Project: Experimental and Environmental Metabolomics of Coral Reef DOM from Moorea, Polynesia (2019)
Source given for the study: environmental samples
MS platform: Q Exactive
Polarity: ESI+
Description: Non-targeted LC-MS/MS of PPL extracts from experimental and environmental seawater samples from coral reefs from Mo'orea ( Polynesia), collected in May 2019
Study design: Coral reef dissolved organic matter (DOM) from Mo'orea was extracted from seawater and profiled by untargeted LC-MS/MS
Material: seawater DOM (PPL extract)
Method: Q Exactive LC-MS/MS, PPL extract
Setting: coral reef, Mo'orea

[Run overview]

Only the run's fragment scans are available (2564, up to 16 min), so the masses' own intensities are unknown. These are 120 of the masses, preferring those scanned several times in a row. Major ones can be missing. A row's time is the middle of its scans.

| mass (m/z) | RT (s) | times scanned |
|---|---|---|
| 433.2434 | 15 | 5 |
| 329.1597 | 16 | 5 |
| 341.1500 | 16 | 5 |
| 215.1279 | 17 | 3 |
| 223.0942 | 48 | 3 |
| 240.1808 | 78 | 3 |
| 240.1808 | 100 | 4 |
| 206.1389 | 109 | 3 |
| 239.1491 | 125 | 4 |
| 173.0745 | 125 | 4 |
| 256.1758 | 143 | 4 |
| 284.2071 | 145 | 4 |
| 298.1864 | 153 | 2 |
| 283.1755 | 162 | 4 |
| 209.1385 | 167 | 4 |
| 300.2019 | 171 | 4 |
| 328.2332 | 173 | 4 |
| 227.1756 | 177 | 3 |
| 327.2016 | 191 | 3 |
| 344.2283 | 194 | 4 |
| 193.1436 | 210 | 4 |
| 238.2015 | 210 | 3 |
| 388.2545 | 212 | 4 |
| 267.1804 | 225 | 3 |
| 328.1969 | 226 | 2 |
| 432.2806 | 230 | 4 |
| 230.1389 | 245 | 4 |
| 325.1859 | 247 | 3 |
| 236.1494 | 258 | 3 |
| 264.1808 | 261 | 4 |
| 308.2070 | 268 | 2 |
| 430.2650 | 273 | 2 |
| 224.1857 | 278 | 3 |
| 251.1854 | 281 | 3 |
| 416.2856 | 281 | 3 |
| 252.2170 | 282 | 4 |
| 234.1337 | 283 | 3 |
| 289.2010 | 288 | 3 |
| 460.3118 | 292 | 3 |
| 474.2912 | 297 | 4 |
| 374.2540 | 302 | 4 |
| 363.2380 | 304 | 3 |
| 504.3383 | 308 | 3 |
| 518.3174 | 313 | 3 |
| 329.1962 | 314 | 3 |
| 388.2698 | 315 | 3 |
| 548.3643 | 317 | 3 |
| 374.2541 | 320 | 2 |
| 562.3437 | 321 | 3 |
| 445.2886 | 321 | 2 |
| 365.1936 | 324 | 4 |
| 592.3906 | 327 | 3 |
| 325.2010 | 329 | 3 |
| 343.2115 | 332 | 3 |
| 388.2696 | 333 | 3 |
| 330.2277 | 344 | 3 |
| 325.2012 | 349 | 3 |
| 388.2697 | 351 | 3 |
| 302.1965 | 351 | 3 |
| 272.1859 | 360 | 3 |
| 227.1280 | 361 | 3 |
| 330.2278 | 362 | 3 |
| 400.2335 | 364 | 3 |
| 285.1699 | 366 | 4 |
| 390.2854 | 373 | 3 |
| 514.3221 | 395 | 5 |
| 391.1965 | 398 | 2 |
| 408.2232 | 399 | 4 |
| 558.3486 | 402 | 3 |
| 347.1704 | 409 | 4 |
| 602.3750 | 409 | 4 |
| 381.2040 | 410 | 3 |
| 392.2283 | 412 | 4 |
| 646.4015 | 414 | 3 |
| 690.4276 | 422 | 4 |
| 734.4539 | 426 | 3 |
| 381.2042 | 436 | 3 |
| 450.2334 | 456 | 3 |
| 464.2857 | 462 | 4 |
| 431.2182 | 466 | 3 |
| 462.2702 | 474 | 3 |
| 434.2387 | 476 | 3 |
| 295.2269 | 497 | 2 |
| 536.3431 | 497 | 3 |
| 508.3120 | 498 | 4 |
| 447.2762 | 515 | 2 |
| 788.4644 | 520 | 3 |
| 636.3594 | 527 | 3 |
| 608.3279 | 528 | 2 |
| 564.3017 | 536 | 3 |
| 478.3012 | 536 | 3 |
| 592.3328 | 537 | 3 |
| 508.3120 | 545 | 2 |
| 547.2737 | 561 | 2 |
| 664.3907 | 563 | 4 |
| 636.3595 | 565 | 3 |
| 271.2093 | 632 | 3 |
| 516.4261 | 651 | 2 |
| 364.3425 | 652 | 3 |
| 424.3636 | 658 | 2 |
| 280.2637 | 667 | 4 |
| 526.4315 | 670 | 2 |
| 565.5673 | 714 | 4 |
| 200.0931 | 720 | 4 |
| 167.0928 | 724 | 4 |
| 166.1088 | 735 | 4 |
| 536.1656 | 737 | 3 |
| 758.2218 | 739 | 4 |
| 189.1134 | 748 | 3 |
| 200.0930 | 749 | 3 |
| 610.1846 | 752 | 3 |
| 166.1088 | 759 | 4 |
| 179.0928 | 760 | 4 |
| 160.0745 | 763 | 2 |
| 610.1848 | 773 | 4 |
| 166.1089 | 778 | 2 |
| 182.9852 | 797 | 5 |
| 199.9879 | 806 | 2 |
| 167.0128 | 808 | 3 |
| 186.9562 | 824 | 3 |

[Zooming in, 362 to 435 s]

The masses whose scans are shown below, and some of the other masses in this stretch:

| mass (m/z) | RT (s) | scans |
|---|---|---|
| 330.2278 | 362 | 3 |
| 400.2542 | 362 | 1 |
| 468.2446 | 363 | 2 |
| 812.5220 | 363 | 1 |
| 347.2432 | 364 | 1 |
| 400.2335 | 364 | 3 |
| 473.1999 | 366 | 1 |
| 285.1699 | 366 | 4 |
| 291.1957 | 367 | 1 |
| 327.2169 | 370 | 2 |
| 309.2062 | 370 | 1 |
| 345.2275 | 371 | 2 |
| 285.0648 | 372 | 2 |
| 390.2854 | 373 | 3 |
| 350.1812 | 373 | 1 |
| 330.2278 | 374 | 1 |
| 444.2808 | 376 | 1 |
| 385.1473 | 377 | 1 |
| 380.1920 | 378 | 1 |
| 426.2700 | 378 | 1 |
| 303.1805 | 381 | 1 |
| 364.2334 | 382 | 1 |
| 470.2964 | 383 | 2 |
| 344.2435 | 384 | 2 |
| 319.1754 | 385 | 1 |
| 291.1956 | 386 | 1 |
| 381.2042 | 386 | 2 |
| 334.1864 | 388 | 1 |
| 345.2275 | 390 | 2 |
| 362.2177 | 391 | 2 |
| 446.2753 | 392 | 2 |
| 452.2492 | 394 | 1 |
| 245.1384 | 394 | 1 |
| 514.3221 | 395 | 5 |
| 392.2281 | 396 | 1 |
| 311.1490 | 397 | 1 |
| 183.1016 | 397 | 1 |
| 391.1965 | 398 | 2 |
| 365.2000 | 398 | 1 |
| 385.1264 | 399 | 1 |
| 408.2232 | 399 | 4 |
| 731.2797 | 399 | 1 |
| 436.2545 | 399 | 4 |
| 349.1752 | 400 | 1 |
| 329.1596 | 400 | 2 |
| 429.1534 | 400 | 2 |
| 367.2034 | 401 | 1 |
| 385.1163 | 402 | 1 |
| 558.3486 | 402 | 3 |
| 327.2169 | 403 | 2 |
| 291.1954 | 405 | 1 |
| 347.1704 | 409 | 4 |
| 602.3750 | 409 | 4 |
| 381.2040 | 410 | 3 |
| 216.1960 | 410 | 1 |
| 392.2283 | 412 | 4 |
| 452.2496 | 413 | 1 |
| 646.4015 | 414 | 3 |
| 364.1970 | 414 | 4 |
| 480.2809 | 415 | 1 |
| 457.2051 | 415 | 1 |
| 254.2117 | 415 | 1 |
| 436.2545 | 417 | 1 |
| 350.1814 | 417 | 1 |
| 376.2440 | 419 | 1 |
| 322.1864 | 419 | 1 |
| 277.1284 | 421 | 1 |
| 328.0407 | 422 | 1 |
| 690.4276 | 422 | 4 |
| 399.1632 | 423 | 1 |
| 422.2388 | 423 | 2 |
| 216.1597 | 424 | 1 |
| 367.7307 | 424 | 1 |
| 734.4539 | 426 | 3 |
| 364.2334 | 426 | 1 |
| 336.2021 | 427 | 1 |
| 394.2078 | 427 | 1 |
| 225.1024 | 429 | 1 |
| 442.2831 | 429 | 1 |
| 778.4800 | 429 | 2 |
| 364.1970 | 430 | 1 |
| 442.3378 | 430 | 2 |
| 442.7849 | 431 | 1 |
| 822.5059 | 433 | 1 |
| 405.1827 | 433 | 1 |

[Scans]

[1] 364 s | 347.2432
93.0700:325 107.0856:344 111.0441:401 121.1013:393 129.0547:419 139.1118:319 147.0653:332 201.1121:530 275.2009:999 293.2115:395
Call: Likely formula C18H34O6 ([M+H]+, ion C18H35O6+).

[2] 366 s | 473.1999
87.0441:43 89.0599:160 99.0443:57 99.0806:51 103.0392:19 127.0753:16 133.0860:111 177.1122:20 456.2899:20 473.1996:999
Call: Likely formula C20H34O11 ([M+Na]+, ion C20H34NaO11+). Likely class: Carboxylic acids and derivatives. This ion alone may not settle the call.

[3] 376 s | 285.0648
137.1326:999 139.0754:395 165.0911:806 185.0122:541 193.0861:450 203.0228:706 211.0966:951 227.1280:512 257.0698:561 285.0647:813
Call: Losses from the precursor: CO to 257.0698.

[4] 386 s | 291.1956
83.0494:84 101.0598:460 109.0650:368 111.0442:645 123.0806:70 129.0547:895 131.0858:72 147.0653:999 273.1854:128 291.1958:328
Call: Ion formula C18H27O3+; adduct and structure open.

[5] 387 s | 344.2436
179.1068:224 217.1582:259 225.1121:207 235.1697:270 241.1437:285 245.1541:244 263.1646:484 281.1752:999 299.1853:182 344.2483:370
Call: Likely formula C18H30O5 ([M+NH4]+, ion C18H34NO5+).

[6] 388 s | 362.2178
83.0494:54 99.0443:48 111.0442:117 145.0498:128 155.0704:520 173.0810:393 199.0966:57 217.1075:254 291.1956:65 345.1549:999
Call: Ion formula probably C17H32NO7+. This scan alone may not settle the call.

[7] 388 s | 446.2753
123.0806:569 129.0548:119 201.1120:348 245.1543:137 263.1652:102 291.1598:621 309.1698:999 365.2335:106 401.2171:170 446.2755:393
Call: Ion formula probably C22H40NO8+. This scan alone may not settle the call.

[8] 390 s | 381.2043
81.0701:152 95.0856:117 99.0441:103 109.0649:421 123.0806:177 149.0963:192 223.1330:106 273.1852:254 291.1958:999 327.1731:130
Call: Ion formula probably C19H34KO5+. This ion alone may not settle the call.

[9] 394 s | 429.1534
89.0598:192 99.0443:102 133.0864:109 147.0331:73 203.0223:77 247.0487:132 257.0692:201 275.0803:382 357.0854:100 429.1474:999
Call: Small ions: 133.0864 C6H13O3+, 99.0443 C5H7O2+, 89.0598 C4H9O2+. Commonly read as 133.0864 (polyethylene glycol unit), 89.0598 (polyethylene glycol unit), though other structures fit.

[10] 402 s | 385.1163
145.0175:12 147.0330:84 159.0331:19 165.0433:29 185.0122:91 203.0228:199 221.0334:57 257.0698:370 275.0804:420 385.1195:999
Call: Reads as metal adduct ion.

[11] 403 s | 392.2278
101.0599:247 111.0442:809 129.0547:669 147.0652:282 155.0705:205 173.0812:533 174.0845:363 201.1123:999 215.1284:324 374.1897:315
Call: Likely formula C18H30O8 ([M+NH4]+, ion C18H34NO8+).

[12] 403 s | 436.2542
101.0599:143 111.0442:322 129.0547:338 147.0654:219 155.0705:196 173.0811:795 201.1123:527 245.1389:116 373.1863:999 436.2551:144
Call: Likely (AA-BD)2 linear, O=C(O)CCCCC(=O)OCCCCOC(=O)CCCCC(=O)OCCCCO or a close isomer (C20H34O9, [M+NH4]+).

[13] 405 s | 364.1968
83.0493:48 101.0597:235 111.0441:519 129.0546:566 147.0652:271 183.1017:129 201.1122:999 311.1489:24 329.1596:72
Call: [M+NH4]+ of C16H26O8; a weak lead is 6-[4-(5-carboxypentanoyloxy)butoxy]-6-oxohexanoic acid, O=C(O)CCCCC(=O)OCCCCOC(=O)CCCCC(=O)O or something close to it. Likely class: Carboxylic acids and derivatives.
Ranked candidates for C16H26O8 [M+NH4]+: 6-[4-(5-carboxypentanoyloxy)butoxy]-6-oxohexanoic acid, O=C(O)CCCCC(=O)OCCCCOC(=O)CCCCC(=O)O: 41%; 6-[3-(5-carboxypentanoyloxy)butoxy]-6-oxohexanoic acid, CC(CCOC(=O)CCCCC(=O)O)OC(=O)CCCCC(=O)O: 15%; none of these: 44%

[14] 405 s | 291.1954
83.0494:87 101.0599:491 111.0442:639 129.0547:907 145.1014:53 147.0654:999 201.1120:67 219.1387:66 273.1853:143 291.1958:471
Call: Ion formula C18H27O3+; adduct and structure open.

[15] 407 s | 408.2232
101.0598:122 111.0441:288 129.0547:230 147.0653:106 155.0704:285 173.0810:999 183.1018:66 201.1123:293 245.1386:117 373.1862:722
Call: Likely formula C18H30O9 ([M+NH4]+, ion C18H34NO9+).
Ranked candidates for C18H30O9 [M+NH4]+: O=C(O)CCCCC(=O)OCCCCOC(=O)CCCCC(=O)OCCO (in silico): 13%; none of these: 87%

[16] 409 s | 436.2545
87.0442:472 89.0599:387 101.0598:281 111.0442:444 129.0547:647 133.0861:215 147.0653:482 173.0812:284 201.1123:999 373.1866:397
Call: Likely (AA-BD)2 linear, O=C(O)CCCCC(=O)OCCCCOC(=O)CCCCC(=O)OCCCCO or a close isomer (C20H34O9, [M+NH4]+).

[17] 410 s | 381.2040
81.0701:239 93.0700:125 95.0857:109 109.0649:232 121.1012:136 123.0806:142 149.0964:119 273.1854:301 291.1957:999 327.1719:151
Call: Candidate ion formulas, none certain: C22H30NaO4+ 0.11. Losses from the precursor: 3 H2O to 327.1719. Small ions: 123.0806 C8H11O+, 121.1012 C9H13+, 109.0649 C7H9O+, 93.0700 C7H9+, 81.0701 C6H9+.

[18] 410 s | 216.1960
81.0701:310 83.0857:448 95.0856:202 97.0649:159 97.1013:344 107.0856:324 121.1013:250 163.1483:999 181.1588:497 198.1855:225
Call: Ion formula C12H26NO2+; adduct and structure open.

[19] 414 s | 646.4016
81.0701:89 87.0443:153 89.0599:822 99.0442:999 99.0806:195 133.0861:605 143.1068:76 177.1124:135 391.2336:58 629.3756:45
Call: Likely formula C29H56O14 ([M+NH4]+, ion C29H60NO14+). Likely class: Carboxylic acids and derivatives.
Ranked candidates for C29H56O14 [M+NH4]+: C#CCOCCOCCOCCOCCOCCOCCOCCOCCOCCOCCOCCOCCOCCO: 21%; none of these: 79%

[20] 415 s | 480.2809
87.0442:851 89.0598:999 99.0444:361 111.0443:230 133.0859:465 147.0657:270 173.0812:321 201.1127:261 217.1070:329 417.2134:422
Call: Ion formula probably C22H42NO10+.

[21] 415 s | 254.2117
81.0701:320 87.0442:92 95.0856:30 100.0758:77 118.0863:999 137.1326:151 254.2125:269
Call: Ion formula C15H28NO2+; adduct and structure open.

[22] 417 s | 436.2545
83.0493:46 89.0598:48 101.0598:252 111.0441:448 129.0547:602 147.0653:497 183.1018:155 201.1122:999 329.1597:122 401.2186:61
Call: Tentatively (AA-BD)2 linear, O=C(O)CCCCC(=O)OCCCCOC(=O)CCCCC(=O)OCCCCO (C20H34O9, [M+NH4]+). Likely class: Hydroxy acids and derivatives.
Ranked candidates for C20H34O9 [M+NH4]+: (AA-BD)2 linear, O=C(O)CCCCC(=O)OCCCCOC(=O)CCCCC(=O)OCCCCO: 63%; none of these: 37%

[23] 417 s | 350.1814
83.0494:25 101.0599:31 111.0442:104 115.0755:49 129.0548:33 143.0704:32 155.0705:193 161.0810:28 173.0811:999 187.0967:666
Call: Likely formula C15H24O8 ([M+NH4]+, ion C15H28NO8+). Likely class: Carboxylic acids and derivatives.

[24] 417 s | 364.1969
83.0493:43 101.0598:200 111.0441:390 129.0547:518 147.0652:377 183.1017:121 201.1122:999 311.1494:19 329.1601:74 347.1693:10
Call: [M+NH4]+ of C16H26O8; a weak lead is 6-[4-(5-carboxypentanoyloxy)butoxy]-6-oxohexanoic acid, O=C(O)CCCCC(=O)OCCCCOC(=O)CCCCC(=O)O or something close to it. Likely class: Carboxylic acids and derivatives.
Ranked candidates for C16H26O8 [M+NH4]+: 6-[4-(5-carboxypentanoyloxy)butoxy]-6-oxohexanoic acid, O=C(O)CCCCC(=O)OCCCCOC(=O)CCCCC(=O)O: 41%; 6-[3-(5-carboxypentanoyloxy)butoxy]-6-oxohexanoic acid, CC(CCOC(=O)CCCCC(=O)O)OC(=O)CCCCC(=O)O: 15%; none of these: 44%

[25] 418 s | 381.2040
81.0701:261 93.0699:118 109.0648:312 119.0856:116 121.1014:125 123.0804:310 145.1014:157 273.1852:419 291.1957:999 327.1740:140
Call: Ion formula probably C22H30NaO4+. This ion alone may not settle the call.

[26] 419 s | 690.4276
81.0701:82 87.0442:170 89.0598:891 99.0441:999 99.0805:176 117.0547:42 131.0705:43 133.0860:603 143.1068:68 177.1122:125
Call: Likely formula C31H60O15 ([M+NH4]+, ion C31H64NO15+). Likely class: Organooxygen compounds.
Ranked candidates for C31H60O15 [M+NH4]+: C#CCOCCOCCOCCOCCOCCOCCOCCOCCOCCOCCOCCOCCOCCOCCO: 19%; C=CC(=O)OCCOCCOCCOCCOCCOCCOCCOCCOCCOCCOCCOCCOCCOCC: 6%; none of these: 75%

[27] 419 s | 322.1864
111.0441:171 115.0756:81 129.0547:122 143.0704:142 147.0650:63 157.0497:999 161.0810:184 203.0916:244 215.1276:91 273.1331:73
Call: Likely formula C14H24O7 ([M+NH4]+, ion C14H28NO7+).

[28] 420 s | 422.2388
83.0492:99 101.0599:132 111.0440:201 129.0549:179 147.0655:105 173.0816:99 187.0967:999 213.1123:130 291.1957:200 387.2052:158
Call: Likely formula C19H32O9 ([M+NH4]+, ion C19H36NO9+).

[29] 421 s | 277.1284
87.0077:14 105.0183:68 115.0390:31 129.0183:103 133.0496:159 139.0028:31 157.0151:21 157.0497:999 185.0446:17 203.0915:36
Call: Putatively Triethyl citrate (C12H20O7, [M+H]+): CCOC(=O)CC(O)(CC(=O)OCC)C(=O)OCC. (Organic acids and derivatives > Carboxylic acids and derivatives)

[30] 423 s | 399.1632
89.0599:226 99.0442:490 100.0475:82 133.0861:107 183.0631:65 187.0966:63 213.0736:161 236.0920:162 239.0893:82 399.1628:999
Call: Likely formula C17H28O9 ([M+Na]+, ion C17H28NaO9+).

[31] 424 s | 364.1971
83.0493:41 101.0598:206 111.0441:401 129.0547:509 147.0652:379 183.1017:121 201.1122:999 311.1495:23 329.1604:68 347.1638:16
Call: [M+NH4]+ of C16H26O8; a weak lead is 6-[4-(5-carboxypentanoyloxy)butoxy]-6-oxohexanoic acid, O=C(O)CCCCC(=O)OCCCCOC(=O)CCCCC(=O)O or something close to it.
Ranked candidates for C16H26O8 [M+NH4]+: 6-[4-(5-carboxypentanoyloxy)butoxy]-6-oxohexanoic acid, O=C(O)CCCCC(=O)OCCCCOC(=O)CCCCC(=O)O: 41%; 6-[3-(5-carboxypentanoyloxy)butoxy]-6-oxohexanoic acid, CC(CCOC(=O)CCCCC(=O)O)OC(=O)CCCCC(=O)O: 15%; none of these: 44%

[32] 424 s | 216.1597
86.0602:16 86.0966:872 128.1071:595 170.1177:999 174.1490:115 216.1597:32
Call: [M+H]+ of C11H21NO3: Ethyl 3-(N-butylacetamido)propionate, CCCCN(CCC(=O)OCC)C(C)=O. Likely class: Carboxylic acids and derivatives.
Ranked candidates for C11H21NO3 [M+H]+: Ethyl 3-(N-butylacetamido)propionate, CCCCN(CCC(=O)OCC)C(C)=O: 96%; none of these: 4%

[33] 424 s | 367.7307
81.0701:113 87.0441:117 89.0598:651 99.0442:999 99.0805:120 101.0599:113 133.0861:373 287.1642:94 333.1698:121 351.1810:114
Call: Small ions: 133.0861 C6H13O3+, 99.0805 C6H11O+, 99.0442 C5H7O2+, 89.0598 C4H9O2+, 87.0441 C4H7O2+. Commonly read as 133.0861 (polyethylene glycol unit), 89.0598 (polyethylene glycol unit), though other structures fit.

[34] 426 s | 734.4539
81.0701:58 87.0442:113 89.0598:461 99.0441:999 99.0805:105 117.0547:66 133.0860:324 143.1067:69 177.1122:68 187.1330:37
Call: Likely formula C33H64O16 ([M+NH4]+, ion C33H68NO16+).

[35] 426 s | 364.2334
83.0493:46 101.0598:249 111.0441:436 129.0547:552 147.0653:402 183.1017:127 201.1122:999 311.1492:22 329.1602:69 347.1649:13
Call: Likely formula C17H30O7 ([M+NH4]+, ion C17H34NO7+).

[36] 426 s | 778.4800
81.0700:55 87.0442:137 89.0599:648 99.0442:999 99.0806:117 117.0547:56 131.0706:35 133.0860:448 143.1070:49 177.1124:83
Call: Likely formula C35H68O17 ([M+NH4]+, ion C35H72NO17+).
Ranked candidates for C35H68O17 [M+NH4]+: C#CCOCCOCCOCCOCCOCCOCCOCCOCCOCCOCCOCCOCCOCCOCCOCCOCCO: 16%; none of these: 84%

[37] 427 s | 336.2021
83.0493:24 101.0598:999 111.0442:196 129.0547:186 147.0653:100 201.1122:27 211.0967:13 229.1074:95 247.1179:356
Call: Likely formula C15H26O7 ([M+NH4]+, ion C15H30NO7+).
Ranked candidates for C15H26O7 [M+NH4]+: 5-[6-(4-hydroxybutoxy)-6-oxohexanoyl]oxypentanoic acid, O=C(O)CCCCOC(=O)CCCCC(=O)OCCCCO: 21%; none of these: 79%

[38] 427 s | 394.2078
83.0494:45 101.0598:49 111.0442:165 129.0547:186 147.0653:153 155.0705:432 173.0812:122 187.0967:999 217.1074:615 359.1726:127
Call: Elutes with scan 30, and together they fit one molecule, C17H28O9, as [M+Na]+ there and [M+NH4]+ here. The ion is then C17H32NO9+.
Ranked candidates for C17H28O9 [M+NH4]+: COC(=O)CCCCC(=O)OCCOCCOC(=O)CCCCC(=O)O (in silico): 14%; none of these: 86%

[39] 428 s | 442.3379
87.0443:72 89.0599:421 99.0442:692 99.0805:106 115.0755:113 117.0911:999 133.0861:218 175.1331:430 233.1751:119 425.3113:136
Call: [M+NH4]+ of C21H44O8; a weak lead is PPG (7), CC(O)COC(C)COC(C)COC(C)COC(C)COC(C)COC(C)CO or something close to it.

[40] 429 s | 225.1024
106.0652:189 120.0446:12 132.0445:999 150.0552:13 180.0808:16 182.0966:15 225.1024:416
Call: Ion formula C14H13N2O+; adduct and structure open.

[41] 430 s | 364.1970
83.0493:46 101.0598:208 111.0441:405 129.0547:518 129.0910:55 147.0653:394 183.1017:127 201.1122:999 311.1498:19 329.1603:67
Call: [M+NH4]+ of C16H26O8; a weak lead is 6-[4-(5-carboxypentanoyloxy)butoxy]-6-oxohexanoic acid, O=C(O)CCCCC(=O)OCCCCOC(=O)CCCCC(=O)O or something close to it. Likely class: Carboxylic acids and derivatives.
Ranked candidates for C16H26O8 [M+NH4]+: 6-[4-(5-carboxypentanoyloxy)butoxy]-6-oxohexanoic acid, O=C(O)CCCCC(=O)OCCCCOC(=O)CCCCC(=O)O: 41%; 6-[3-(5-carboxypentanoyloxy)butoxy]-6-oxohexanoic acid, CC(CCOC(=O)CCCCC(=O)O)OC(=O)CCCCC(=O)O: 15%; none of these: 44%

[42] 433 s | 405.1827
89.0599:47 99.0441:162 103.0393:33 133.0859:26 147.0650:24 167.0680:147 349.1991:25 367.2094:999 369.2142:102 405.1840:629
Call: Ion formula probably C23H30ClO4+. This ion alone may not settle the call. Some main peaks are unassigned, so the spectrum may be mixed.

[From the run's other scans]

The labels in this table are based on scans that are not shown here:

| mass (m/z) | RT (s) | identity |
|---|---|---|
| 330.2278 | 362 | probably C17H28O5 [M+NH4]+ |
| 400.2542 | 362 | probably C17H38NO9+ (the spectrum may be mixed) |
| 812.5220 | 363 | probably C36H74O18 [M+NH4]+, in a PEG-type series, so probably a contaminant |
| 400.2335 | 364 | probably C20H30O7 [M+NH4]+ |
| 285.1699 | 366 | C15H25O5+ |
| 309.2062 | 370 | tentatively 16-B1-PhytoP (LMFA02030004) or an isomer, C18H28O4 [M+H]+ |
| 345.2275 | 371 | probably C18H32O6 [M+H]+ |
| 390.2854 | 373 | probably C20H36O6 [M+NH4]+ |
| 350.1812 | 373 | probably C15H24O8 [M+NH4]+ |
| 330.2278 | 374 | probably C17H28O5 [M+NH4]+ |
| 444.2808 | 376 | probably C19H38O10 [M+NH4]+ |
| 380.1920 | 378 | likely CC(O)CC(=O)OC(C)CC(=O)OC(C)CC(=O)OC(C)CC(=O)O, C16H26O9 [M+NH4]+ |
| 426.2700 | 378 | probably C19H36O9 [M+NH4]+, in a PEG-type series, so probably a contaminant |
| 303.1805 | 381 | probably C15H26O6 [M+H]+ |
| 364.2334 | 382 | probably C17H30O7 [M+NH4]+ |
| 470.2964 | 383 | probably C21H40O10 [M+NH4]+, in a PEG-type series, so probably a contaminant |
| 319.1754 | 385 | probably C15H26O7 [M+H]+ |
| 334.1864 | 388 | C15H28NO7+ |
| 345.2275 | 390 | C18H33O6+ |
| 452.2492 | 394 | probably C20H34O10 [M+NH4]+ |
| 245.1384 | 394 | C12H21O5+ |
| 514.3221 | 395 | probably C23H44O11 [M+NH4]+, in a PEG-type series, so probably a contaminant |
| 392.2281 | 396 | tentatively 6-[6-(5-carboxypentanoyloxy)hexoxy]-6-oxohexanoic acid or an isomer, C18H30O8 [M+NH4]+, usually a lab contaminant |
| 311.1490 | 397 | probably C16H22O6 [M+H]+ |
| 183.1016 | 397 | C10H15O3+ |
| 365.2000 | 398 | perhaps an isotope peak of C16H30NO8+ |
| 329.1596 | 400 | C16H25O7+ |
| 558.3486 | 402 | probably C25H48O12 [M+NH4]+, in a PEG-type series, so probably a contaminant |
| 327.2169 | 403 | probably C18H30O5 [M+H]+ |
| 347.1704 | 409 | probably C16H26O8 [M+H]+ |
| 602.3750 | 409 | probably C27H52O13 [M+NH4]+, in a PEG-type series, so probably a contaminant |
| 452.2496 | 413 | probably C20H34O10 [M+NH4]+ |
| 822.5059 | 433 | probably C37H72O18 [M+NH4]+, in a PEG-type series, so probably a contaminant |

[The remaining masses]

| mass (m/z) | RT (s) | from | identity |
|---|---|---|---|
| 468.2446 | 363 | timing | probably [M+NH4]+ of the molecule that gives 473.1999 (C20H34O11) |
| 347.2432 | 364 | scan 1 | probably C18H34O6 [M+H]+ |
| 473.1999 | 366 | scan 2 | probably C20H34O11 [M+Na]+ |
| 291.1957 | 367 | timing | probably [M+H-H2O]+ of the molecule that gives 309.2062 (tentatively 16-B1-PhytoP (LMFA02030004) or an isomer) |
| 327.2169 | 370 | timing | probably [M+H-H2O]+ of the molecule that gives 345.2275 (C18H32O6) |
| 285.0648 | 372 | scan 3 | unlabelled |
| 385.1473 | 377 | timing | probably [M+Na]+ of the molecule that gives 380.1920 (C16H26O9) |
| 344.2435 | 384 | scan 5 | probably C18H30O5 [M+NH4]+ |
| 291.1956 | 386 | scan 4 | C18H27O3+ |
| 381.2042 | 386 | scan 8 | tentatively C19H34KO5+ |
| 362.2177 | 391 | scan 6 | tentatively C17H32NO7+ |
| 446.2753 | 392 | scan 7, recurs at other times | tentatively C22H40NO8+ (perhaps background, or a peak's tail) |
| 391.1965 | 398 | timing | probably [M+H]+ of the molecule that gives 408.2232 (C18H30O9) |
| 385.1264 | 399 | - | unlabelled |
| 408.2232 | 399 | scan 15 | probably C18H30O9 [M+NH4]+ |
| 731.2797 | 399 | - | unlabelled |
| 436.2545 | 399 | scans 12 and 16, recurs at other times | likely (AA-BD)2 linear or an isomer, C20H34O9 [M+NH4]+, usually a lab contaminant (perhaps background, or a peak's tail) |
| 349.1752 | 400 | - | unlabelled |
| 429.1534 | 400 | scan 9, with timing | probably [M+K]+ of the molecule that gives 408.2232 (C18H30O9) |
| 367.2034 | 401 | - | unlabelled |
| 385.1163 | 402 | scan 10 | probably a metal adduct ion |
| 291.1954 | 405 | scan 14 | C18H27O3+ |
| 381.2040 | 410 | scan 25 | tentatively C22H30NaO4+ |
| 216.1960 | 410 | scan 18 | C12H26NO2+ |
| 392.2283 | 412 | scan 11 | probably C18H30O8 [M+NH4]+ |
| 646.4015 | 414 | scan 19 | probably C29H56O14 [M+NH4]+, in a PEG-type series, so probably a contaminant |
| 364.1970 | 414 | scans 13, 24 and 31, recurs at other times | tentatively 6-[4-(5-carboxypentanoyloxy)butoxy]-6-oxohexanoic acid or an isomer, C16H26O8 [M+NH4]+, usually a lab contaminant (perhaps background, or a peak's tail) |
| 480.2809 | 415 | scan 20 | tentatively C22H42NO10+ |
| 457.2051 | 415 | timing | probably [M+Na]+ of the molecule that gives 452.2496 (C20H34O10) |
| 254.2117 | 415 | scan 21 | C15H28NO2+ |
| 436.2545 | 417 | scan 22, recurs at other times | tentatively (AA-BD)2 linear, C20H34O9 [M+NH4]+, usually a lab contaminant (perhaps background, or a peak's tail) |
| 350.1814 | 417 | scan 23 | probably C15H24O8 [M+NH4]+ |
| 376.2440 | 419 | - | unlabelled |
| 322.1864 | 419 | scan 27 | probably C14H24O7 [M+NH4]+ |
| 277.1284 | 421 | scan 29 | putatively Triethyl citrate, C12H20O7 [M+H]+, usually a lab contaminant |
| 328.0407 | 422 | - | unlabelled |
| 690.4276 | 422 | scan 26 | probably C31H60O15 [M+NH4]+, in a PEG-type series, so probably a contaminant |
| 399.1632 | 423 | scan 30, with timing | probably [M+Na]+ of the molecule that gives 394.2078 (C17H28O9) |
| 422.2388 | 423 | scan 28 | probably C19H32O9 [M+NH4]+ |
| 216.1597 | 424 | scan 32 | Ethyl 3-(N-butylacetamido)propionate, C11H21NO3 [M+H]+ |
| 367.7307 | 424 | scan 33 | unlabelled |
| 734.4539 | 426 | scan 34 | probably C33H64O16 [M+NH4]+, in a PEG-type series, so probably a contaminant |
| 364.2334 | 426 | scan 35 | probably C17H30O7 [M+NH4]+ |
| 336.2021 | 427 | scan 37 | probably C15H26O7 [M+NH4]+ |
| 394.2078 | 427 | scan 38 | probably C17H28O9 [M+NH4]+ |
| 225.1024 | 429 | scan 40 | C14H13N2O+ |
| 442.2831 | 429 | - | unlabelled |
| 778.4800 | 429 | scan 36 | probably C35H68O17 [M+NH4]+, in a PEG-type series, so probably a contaminant |
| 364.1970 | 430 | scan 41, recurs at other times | tentatively 6-[4-(5-carboxypentanoyloxy)butoxy]-6-oxohexanoic acid or an isomer, C16H26O8 [M+NH4]+, usually a lab contaminant (perhaps background, or a peak's tail) |
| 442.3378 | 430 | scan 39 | tentatively PPG (7) or an isomer, C21H44O8 [M+NH4]+, usually a lab contaminant |
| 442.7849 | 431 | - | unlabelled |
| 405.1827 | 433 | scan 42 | tentatively C23H30ClO4+ (the spectrum may be mixed) |

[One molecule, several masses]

- At 366 s, 2 masses probably come from one molecule, C20H34O11: 473.1999 [M+Na]+ and 468.2446 [M+NH4]+.
- At 370 s, 2 masses probably come from one molecule, tentatively 16-B1-PhytoP (LMFA02030004) or an isomer (C18H28O4): 309.2062 [M+H]+ and 291.1957 [M+H-H2O]+.
- At 371 s, 2 masses probably come from one molecule, C18H32O6: 345.2275 [M+H]+ and 327.2169 [M+H-H2O]+.
- At 378 s, 2 masses probably come from one molecule, likely CC(O)CC(=O)OC(C)CC(=O)OC(C)CC(=O)OC(C)CC(=O)O (C16H26O9): 380.1920 [M+NH4]+ and 385.1473 [M+Na]+.
- At 399 s, 3 masses probably come from one molecule, C18H30O9: 408.2232 [M+NH4]+, 391.1965 [M+H]+ and 429.1534 [M+K]+.
- At 413 s, 2 masses probably come from one molecule, C20H34O10: 452.2496 [M+NH4]+ and 457.2051 [M+Na]+.
- At 427 s, 2 masses probably come from one molecule, C17H28O9: 394.2078 [M+NH4]+ and 399.1632 [M+Na]+.